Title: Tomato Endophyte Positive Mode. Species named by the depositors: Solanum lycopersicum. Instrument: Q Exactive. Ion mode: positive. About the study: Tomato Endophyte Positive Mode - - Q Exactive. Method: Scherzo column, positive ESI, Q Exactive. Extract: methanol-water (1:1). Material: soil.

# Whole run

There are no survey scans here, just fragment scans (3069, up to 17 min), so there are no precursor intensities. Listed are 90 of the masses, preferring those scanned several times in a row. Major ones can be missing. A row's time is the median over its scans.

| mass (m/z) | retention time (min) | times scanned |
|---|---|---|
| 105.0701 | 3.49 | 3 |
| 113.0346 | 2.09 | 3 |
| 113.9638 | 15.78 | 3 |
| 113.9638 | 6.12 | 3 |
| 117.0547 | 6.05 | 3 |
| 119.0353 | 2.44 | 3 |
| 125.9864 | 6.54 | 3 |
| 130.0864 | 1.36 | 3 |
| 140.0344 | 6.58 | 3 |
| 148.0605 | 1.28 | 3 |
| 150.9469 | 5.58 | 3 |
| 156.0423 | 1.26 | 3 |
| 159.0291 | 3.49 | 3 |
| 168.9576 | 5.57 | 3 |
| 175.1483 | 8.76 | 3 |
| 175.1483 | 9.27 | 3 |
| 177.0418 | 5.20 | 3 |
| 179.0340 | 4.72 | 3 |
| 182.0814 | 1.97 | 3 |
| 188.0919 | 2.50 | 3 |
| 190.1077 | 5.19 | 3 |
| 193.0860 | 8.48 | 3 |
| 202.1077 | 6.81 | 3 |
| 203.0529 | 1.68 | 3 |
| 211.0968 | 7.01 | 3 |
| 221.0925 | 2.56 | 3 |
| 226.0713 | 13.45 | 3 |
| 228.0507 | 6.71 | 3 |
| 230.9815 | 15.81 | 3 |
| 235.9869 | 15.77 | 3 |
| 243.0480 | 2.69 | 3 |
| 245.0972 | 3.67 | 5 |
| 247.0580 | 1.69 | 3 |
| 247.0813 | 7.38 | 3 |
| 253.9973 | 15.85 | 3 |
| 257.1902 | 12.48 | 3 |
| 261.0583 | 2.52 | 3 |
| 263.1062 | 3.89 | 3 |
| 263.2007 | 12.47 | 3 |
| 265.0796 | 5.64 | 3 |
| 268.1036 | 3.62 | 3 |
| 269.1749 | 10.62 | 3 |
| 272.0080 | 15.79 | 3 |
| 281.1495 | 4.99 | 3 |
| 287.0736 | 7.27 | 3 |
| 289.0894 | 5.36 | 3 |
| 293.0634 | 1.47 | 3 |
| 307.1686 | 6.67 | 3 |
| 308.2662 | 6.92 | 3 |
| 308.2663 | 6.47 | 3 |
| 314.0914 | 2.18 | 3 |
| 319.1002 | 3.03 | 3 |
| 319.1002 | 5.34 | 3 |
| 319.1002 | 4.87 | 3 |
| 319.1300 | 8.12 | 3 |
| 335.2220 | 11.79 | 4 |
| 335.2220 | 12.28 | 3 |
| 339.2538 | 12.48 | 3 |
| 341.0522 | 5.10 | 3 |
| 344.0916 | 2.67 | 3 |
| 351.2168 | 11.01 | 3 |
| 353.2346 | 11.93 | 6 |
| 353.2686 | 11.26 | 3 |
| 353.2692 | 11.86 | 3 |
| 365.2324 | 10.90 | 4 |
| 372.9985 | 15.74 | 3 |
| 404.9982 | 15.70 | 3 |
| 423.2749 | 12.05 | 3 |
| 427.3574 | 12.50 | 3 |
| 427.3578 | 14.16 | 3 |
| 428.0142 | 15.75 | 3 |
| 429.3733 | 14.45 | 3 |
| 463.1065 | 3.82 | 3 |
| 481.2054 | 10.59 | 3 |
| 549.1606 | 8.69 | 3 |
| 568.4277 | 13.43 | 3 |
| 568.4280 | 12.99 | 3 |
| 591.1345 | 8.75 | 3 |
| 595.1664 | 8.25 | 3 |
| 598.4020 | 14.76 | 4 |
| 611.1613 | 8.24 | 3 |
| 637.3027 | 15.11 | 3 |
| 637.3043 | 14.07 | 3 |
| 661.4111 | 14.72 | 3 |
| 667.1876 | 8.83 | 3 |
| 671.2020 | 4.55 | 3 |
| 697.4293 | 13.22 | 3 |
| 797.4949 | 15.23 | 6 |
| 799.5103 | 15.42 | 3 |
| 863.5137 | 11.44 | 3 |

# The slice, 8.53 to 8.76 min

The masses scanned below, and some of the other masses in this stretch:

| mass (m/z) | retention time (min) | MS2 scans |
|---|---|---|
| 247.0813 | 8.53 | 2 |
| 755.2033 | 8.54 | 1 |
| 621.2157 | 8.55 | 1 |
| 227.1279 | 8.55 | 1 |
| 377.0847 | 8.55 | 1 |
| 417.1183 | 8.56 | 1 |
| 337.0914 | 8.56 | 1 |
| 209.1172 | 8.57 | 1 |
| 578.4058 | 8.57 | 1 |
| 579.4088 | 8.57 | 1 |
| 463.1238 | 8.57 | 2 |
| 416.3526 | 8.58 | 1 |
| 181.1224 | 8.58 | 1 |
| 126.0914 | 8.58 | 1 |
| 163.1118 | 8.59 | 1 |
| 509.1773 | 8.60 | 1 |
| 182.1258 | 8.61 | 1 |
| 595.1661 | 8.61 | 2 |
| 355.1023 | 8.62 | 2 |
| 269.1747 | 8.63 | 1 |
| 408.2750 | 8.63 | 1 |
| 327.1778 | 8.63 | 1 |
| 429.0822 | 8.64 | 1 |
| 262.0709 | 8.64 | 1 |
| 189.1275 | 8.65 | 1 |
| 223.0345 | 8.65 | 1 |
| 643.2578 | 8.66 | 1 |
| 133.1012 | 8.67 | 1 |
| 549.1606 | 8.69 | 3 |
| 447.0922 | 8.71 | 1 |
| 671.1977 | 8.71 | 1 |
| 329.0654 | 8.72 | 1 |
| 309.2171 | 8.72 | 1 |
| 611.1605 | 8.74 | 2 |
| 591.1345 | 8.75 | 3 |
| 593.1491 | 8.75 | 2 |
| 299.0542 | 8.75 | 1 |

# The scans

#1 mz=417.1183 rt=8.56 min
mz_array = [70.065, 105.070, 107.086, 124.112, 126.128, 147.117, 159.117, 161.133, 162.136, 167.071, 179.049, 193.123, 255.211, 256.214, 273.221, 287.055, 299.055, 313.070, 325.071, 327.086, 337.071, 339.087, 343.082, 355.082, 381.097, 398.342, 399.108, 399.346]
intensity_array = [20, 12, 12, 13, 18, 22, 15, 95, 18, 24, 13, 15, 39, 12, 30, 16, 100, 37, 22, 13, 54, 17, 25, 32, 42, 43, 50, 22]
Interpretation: Losses from the precursor: H2O to 399.108, 2 H2O to 381.097. Small ions: 161.133 C12H17+, 159.117 C12H15+, 147.117 C11H15+, 126.128 C8H16N+, 124.112 C8H14N+, 107.086 C8H11+, 105.070 C8H9+, 70.065 C4H8N+. Possible markers: 70.065 (proline immonium).

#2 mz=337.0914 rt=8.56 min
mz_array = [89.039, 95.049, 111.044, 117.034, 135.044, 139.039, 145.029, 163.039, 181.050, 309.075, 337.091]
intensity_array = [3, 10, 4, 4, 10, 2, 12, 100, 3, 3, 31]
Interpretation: C16H17O8+; most likely C16H16O8 as [M+H]+. No structure assigned. Estimated probability 0.80. Class: Cinnamic acids and derivatives.
Ranked candidates for C16H16O8 [M+H]+:
  0.14 Dactylifric acid, O=C(C=Cc1ccc(O)c(O)c1)OC1C=C(C(=O)O)CC(O)C1O
  0.09 3-Caffeoylquinic acid lactone, O=C(C=Cc1ccc(O)c(O)c1)OC1CC2(O)CC(OC2=O)C1O
  0.07 4-o-caffeoylshikimic acid, O=C(C=Cc1ccc(O)c(O)c1)OC1C(O)C=C(C(=O)O)CC1O
  0.05 O=C(C=Cc1ccc(O)c(O)c1)OC12CC(O)C(O)C(C1)OC2=O
  0.65 something else
Annotated peaks:
  337.091 C16H17O8+ precursor
  163.039 C9H7O3+
  145.029 C9H5O2+
  135.044 C8H7O2+
  117.034 C8H5O+
  111.044 C6H7O2+
  95.049 C6H7O+

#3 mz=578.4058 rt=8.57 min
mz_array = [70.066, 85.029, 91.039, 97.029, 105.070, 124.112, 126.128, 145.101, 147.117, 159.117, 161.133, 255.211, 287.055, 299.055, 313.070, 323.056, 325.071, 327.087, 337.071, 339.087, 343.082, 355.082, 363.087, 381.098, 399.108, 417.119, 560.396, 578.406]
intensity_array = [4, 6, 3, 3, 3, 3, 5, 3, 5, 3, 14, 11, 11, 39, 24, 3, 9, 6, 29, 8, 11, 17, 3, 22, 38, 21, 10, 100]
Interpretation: Ion formula probably C33H56NO7+.

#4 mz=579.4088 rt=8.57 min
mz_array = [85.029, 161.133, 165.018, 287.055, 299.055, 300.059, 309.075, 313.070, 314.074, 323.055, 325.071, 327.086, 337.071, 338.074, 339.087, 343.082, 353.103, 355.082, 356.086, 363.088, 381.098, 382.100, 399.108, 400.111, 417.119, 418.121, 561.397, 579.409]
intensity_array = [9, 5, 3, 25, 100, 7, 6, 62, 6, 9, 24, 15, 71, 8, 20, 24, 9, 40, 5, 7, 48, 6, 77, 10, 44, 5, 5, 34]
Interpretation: The ion is C33H56NO7+. What was isolated is the M+1 isotope of that ion.

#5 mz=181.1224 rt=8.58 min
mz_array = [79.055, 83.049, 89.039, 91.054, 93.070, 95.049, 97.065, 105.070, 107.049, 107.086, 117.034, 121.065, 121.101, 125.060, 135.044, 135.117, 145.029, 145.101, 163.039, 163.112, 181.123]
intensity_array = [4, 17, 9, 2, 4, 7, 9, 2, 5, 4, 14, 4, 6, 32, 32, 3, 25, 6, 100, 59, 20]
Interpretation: The ion is C11H17O2+. Much of the strong signal is not assigned to this ion.

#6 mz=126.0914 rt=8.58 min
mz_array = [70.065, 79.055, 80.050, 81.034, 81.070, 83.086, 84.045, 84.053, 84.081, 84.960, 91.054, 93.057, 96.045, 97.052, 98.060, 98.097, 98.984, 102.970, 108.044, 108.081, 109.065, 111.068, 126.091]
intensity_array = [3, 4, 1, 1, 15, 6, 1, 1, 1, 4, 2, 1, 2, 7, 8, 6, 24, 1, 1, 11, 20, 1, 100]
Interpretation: C7H12NO+; most likely C7H11NO as [M+H]+. No structure assigned. Estimated probability 0.89.
Annotated peaks:
  126.091 C7H12NO+ precursor
  109.065 C7H9O+ (NH3 lost)
  108.081 C7H10N+ (H2O lost)
  98.097 C6H12N+ (CO lost)
  98.060 C5H8NO+ (C2H4 lost)
  96.045 C5H6NO+ (C2H6 lost)
  91.054 C7H7+ (H2O + NH3 lost)
  84.081 C5H10N+ (C2H2O lost)
  84.045 C4H6NO+ (C3H6 lost)
  83.086 C6H11+ (HNCO lost)
  81.070 C6H9+ (CH3NO lost)
  79.055 C6H7+ (CH5NO lost)
  70.065 C4H8N+ (C3H4O lost)

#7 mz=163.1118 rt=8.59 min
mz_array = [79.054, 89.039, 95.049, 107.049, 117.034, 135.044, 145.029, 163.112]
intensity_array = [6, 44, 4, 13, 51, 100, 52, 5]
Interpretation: The ion is C11H15O+. Much of the strong signal is not assigned to this ion.

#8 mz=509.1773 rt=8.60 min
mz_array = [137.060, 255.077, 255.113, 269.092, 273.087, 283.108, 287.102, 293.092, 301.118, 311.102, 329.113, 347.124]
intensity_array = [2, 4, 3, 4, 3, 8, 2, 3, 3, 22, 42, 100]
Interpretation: C23H29N2O11+; most likely C23H28N2O11 as [M+H]+. No structure assigned. Estimated probability 0.76.
Annotated peaks:
  347.124 C17H19N2O6+
  329.113 C17H17N2O5+
  311.102 C17H15N2O4+
  283.108 C16H15N2O3+
  255.077 C14H11N2O3+

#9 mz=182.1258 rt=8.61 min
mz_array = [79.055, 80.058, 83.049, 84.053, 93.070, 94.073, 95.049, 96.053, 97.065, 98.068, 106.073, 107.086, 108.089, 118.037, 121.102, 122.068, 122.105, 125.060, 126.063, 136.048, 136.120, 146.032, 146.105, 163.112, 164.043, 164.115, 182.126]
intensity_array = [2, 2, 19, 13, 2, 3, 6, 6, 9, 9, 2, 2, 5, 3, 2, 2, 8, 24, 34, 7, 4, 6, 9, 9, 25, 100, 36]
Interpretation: The ion is C11H17O2+. What was isolated is the M+1 isotope of that ion.

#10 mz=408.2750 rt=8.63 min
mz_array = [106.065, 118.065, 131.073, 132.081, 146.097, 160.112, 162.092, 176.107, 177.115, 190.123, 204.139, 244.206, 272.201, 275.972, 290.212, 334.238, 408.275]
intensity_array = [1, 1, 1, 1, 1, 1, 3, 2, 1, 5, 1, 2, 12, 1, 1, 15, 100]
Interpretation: The ion is C23H38NO5+. Estimated probability 0.94.
Annotated peaks:
  408.275 C23H38NO5+ precursor
  334.238 C20H32NO3+ (C3H6O2 lost)
  272.201 C18H26NO+
  244.206 C17H26N+
  204.139 C13H18NO+
  190.123 C12H16NO+
  176.107 C11H14NO+
  162.092 C10H12NO+
  160.112 C11H14N+
  146.097 C10H12N+
  118.065 C8H8N+
  106.065 C7H8N+

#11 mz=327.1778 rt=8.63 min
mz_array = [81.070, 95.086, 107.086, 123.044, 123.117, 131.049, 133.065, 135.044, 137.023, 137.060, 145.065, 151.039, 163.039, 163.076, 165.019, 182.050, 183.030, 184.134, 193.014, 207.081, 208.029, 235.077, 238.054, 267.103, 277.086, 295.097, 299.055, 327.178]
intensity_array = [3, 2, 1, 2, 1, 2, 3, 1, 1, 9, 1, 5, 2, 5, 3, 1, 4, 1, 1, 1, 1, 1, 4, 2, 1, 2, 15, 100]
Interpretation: Small ions: 123.117 C9H15+, 123.044 C7H7O2+, 107.086 C8H11+, 95.086 C7H11+, 81.070 C6H9+.

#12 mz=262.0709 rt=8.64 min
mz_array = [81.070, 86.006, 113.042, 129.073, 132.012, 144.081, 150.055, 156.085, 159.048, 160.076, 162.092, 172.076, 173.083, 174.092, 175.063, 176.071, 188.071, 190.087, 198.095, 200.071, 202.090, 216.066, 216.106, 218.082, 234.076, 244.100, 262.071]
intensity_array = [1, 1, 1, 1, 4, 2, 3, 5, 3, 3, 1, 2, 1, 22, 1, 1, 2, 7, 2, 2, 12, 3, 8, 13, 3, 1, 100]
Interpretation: C13H12NO5+; most likely C13H11NO5 as [M+H]+. No structure assigned. Estimated probability 0.79.
Ranked candidates for C13H11NO5 [M+H]+:
  0.38 6-methoxy-2-methylquinoline-3,4-dicarboxylic acid, COc1ccc2nc(C)c(C(=O)O)c(C(=O)O)c2c1
  0.62 something else
Annotated peaks:
  262.071 C13H12NO5+ precursor
  234.076 C12H12NO4+ (CO lost)
  218.082 C12H12NO3+ (CO2 lost)
  216.066 C12H10NO3+ (CH2O2 lost)
  200.071 C12H10NO2+ (CH2O3 lost)
  190.087 C11H12NO2+ (C2O3 lost)
  188.071 C11H10NO2+ (C2H2O3 lost)
  174.092 C11H12NO+ (C2O4 lost)
  172.076 C11H10NO+ (C2H2O4 lost)
  162.092 C10H12NO+ (C3O4 lost)
  160.076 C10H10NO+
  150.055 C8H8NO2+
  144.081 C10H10N+

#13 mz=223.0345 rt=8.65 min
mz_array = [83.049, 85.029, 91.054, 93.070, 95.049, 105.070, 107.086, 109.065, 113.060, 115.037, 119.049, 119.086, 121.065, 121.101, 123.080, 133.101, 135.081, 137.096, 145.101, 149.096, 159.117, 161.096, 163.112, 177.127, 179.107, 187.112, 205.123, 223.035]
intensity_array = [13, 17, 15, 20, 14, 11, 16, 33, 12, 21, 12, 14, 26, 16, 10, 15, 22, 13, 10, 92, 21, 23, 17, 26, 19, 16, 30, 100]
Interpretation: Ion formula probably C5H13NaO6P+. This scan alone may not settle the call. Much of the strong signal is not assigned to this ion.

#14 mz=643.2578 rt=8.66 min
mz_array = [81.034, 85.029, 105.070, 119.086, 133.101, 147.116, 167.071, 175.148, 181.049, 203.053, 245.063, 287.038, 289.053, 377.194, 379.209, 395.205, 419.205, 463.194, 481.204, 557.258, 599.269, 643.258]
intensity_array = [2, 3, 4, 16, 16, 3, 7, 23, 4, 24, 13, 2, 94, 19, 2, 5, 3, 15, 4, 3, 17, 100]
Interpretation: C28H44NaO15+; most likely C28H44O15 as [M+Na]+. No structure assigned. Estimated probability 0.97.
Annotated peaks:
  643.258 C28H44NaO15+ precursor
  599.269 C27H44NaO13+ (CO2 lost)
  481.204 C22H34NaO10+
  463.194 C22H32NaO9+
  395.205 C19H32NaO7+
  377.194 C19H30NaO6+
  289.053 C9H14NaO9+
  245.063 C8H14NaO7+
  203.053 C6H12NaO6+
  181.049 C9H9O4+
  175.148 C13H19+
  167.071 C9H11O3+
  133.101 C10H13+
  119.086 C9H11+
  105.070 C8H9+

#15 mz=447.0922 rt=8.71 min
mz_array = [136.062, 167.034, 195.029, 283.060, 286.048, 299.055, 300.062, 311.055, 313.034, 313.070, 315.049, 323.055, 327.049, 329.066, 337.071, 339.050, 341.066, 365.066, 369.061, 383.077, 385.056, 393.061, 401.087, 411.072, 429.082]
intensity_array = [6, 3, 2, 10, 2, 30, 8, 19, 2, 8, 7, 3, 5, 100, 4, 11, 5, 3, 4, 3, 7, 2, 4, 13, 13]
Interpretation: The ion is C21H19O11+. Estimated probability 1.00.
Annotated peaks:
  429.082 C21H17O10+ (H2O lost)
  411.072 C21H15O9+ (2 H2O lost)
  385.056 C19H13O9+ (C2H6O2 lost)
  341.066 C18H13O7+
  339.050 C18H11O7+
  337.071 C19H13O6+
  329.066 C17H13O7+
  327.049 C17H11O7+
  315.049 C16H11O7+
  313.070 C17H13O6+
  311.055 C17H11O6+
  299.055 C16H11O6+
  283.060 C16H11O5+

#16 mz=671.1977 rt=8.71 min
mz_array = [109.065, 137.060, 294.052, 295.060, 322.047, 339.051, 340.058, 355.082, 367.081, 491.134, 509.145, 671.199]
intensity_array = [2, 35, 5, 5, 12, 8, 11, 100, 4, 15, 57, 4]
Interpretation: C33H35O15+; most likely C33H34O15 as [M+H]+. No structure assigned. Estimated probability 0.86.
Annotated peaks:
  671.199 C33H35O15+ precursor
  509.145 C27H25O10+
  491.134 C27H23O9+
  367.081 C20H15O7+
  355.082 C19H15O7+
  340.058 C18H12O7+•
  339.051 C18H11O7+
  322.047 C18H10O6+•
  295.060 C17H11O5+
  137.060 C8H9O2+

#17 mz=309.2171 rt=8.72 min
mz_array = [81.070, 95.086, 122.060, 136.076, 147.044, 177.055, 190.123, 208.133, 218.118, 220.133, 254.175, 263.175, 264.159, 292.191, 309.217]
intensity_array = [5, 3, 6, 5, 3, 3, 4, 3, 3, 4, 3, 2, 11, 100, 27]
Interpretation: Formula C17H28N2O3 ([M+H]+), rings plus double bonds: 5. No structure assigned.
Annotated peaks:
  309.217 C17H29N2O3+ precursor
  292.191 C17H26NO3+ (NH3 lost)
  264.159 C15H22NO3+ (C2H7N lost)
  220.133 C13H18NO2+ (C4H11NO lost)
  190.123 C12H16NO+
  136.076 C8H10NO+
  122.060 C7H8NO+
  81.070 C6H9+

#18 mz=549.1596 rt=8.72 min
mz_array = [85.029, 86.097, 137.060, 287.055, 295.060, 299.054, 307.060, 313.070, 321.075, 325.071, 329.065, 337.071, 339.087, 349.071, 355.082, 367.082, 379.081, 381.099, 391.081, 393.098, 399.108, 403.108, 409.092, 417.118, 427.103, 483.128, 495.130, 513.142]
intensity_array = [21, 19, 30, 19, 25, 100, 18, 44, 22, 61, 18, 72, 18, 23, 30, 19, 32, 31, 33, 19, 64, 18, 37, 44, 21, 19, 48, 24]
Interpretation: Losses from the precursor: 3 H2O to 495.130, C5H8O4 to 417.118. Small ions: 86.097 C5H12N+, 85.029 C4H5O2+. Possible markers: 86.097 (leucine or isoleucine immonium).

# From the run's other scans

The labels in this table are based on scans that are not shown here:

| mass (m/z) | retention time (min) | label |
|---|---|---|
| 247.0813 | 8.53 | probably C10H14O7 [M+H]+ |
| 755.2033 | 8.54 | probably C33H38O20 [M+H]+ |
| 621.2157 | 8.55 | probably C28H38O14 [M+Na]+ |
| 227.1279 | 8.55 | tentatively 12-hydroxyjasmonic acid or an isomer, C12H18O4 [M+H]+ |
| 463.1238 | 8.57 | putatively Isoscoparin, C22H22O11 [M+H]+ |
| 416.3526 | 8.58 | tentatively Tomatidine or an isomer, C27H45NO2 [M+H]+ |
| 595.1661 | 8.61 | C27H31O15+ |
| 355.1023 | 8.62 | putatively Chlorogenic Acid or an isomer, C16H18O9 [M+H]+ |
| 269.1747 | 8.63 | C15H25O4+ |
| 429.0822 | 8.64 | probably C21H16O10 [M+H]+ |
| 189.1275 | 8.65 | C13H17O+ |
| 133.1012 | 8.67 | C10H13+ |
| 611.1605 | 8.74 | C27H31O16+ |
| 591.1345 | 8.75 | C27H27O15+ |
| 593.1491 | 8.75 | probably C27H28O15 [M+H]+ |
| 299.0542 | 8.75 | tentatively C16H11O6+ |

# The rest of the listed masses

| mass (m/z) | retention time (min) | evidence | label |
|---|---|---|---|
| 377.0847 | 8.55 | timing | probably [M+Na]+ of the molecule that gives 355.1023 (putatively Chlorogenic Acid or an isomer) |
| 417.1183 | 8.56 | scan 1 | unknown |
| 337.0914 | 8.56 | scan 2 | probably C16H16O8 [M+H]+ |
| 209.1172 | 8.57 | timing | probably [M+H-H2O]+ of the molecule that gives 227.1279 (tentatively 12-hydroxyjasmonic acid or an isomer) |
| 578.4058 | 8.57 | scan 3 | tentatively C33H56NO7+ |
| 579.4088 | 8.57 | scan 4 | perhaps an isotope peak of C33H56NO7+ |
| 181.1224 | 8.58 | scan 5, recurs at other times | probably C11H17O2+ (the spectrum may be mixed) (perhaps background, or a peak's tail) |
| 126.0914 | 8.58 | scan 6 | probably C7H11NO [M+H]+ |
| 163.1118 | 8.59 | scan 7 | probably C11H15O+ (the spectrum may be mixed) |
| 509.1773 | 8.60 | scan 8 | probably C23H28N2O11 [M+H]+ |
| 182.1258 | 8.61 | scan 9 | perhaps an isotope peak of C11H17O2+ |
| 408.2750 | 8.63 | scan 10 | C23H38NO5+ |
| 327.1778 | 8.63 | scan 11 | unknown |
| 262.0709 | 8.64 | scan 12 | probably C13H11NO5 [M+H]+ |
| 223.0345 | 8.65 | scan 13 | tentatively C5H13NaO6P+ (the spectrum may be mixed) |
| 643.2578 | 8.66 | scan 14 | probably C28H44O15 [M+Na]+ |
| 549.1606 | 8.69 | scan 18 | unknown |
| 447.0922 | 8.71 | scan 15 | C21H19O11+ |
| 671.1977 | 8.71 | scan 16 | probably C33H34O15 [M+H]+ |
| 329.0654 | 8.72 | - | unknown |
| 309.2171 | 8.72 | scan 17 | probably C17H28N2O3 [M+H]+ |

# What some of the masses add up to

- At 8.55 min, 2 masses probably come from one molecule, tentatively 12-hydroxyjasmonic acid or an isomer (C12H18O4): 227.1279 [M+H]+ and 209.1172 [M+H-H2O]+.
- At 8.62 min, 2 masses probably come from one molecule, putatively Chlorogenic Acid or an isomer (C16H18O9): 355.1023 [M+H]+ and 377.0847 [M+Na]+.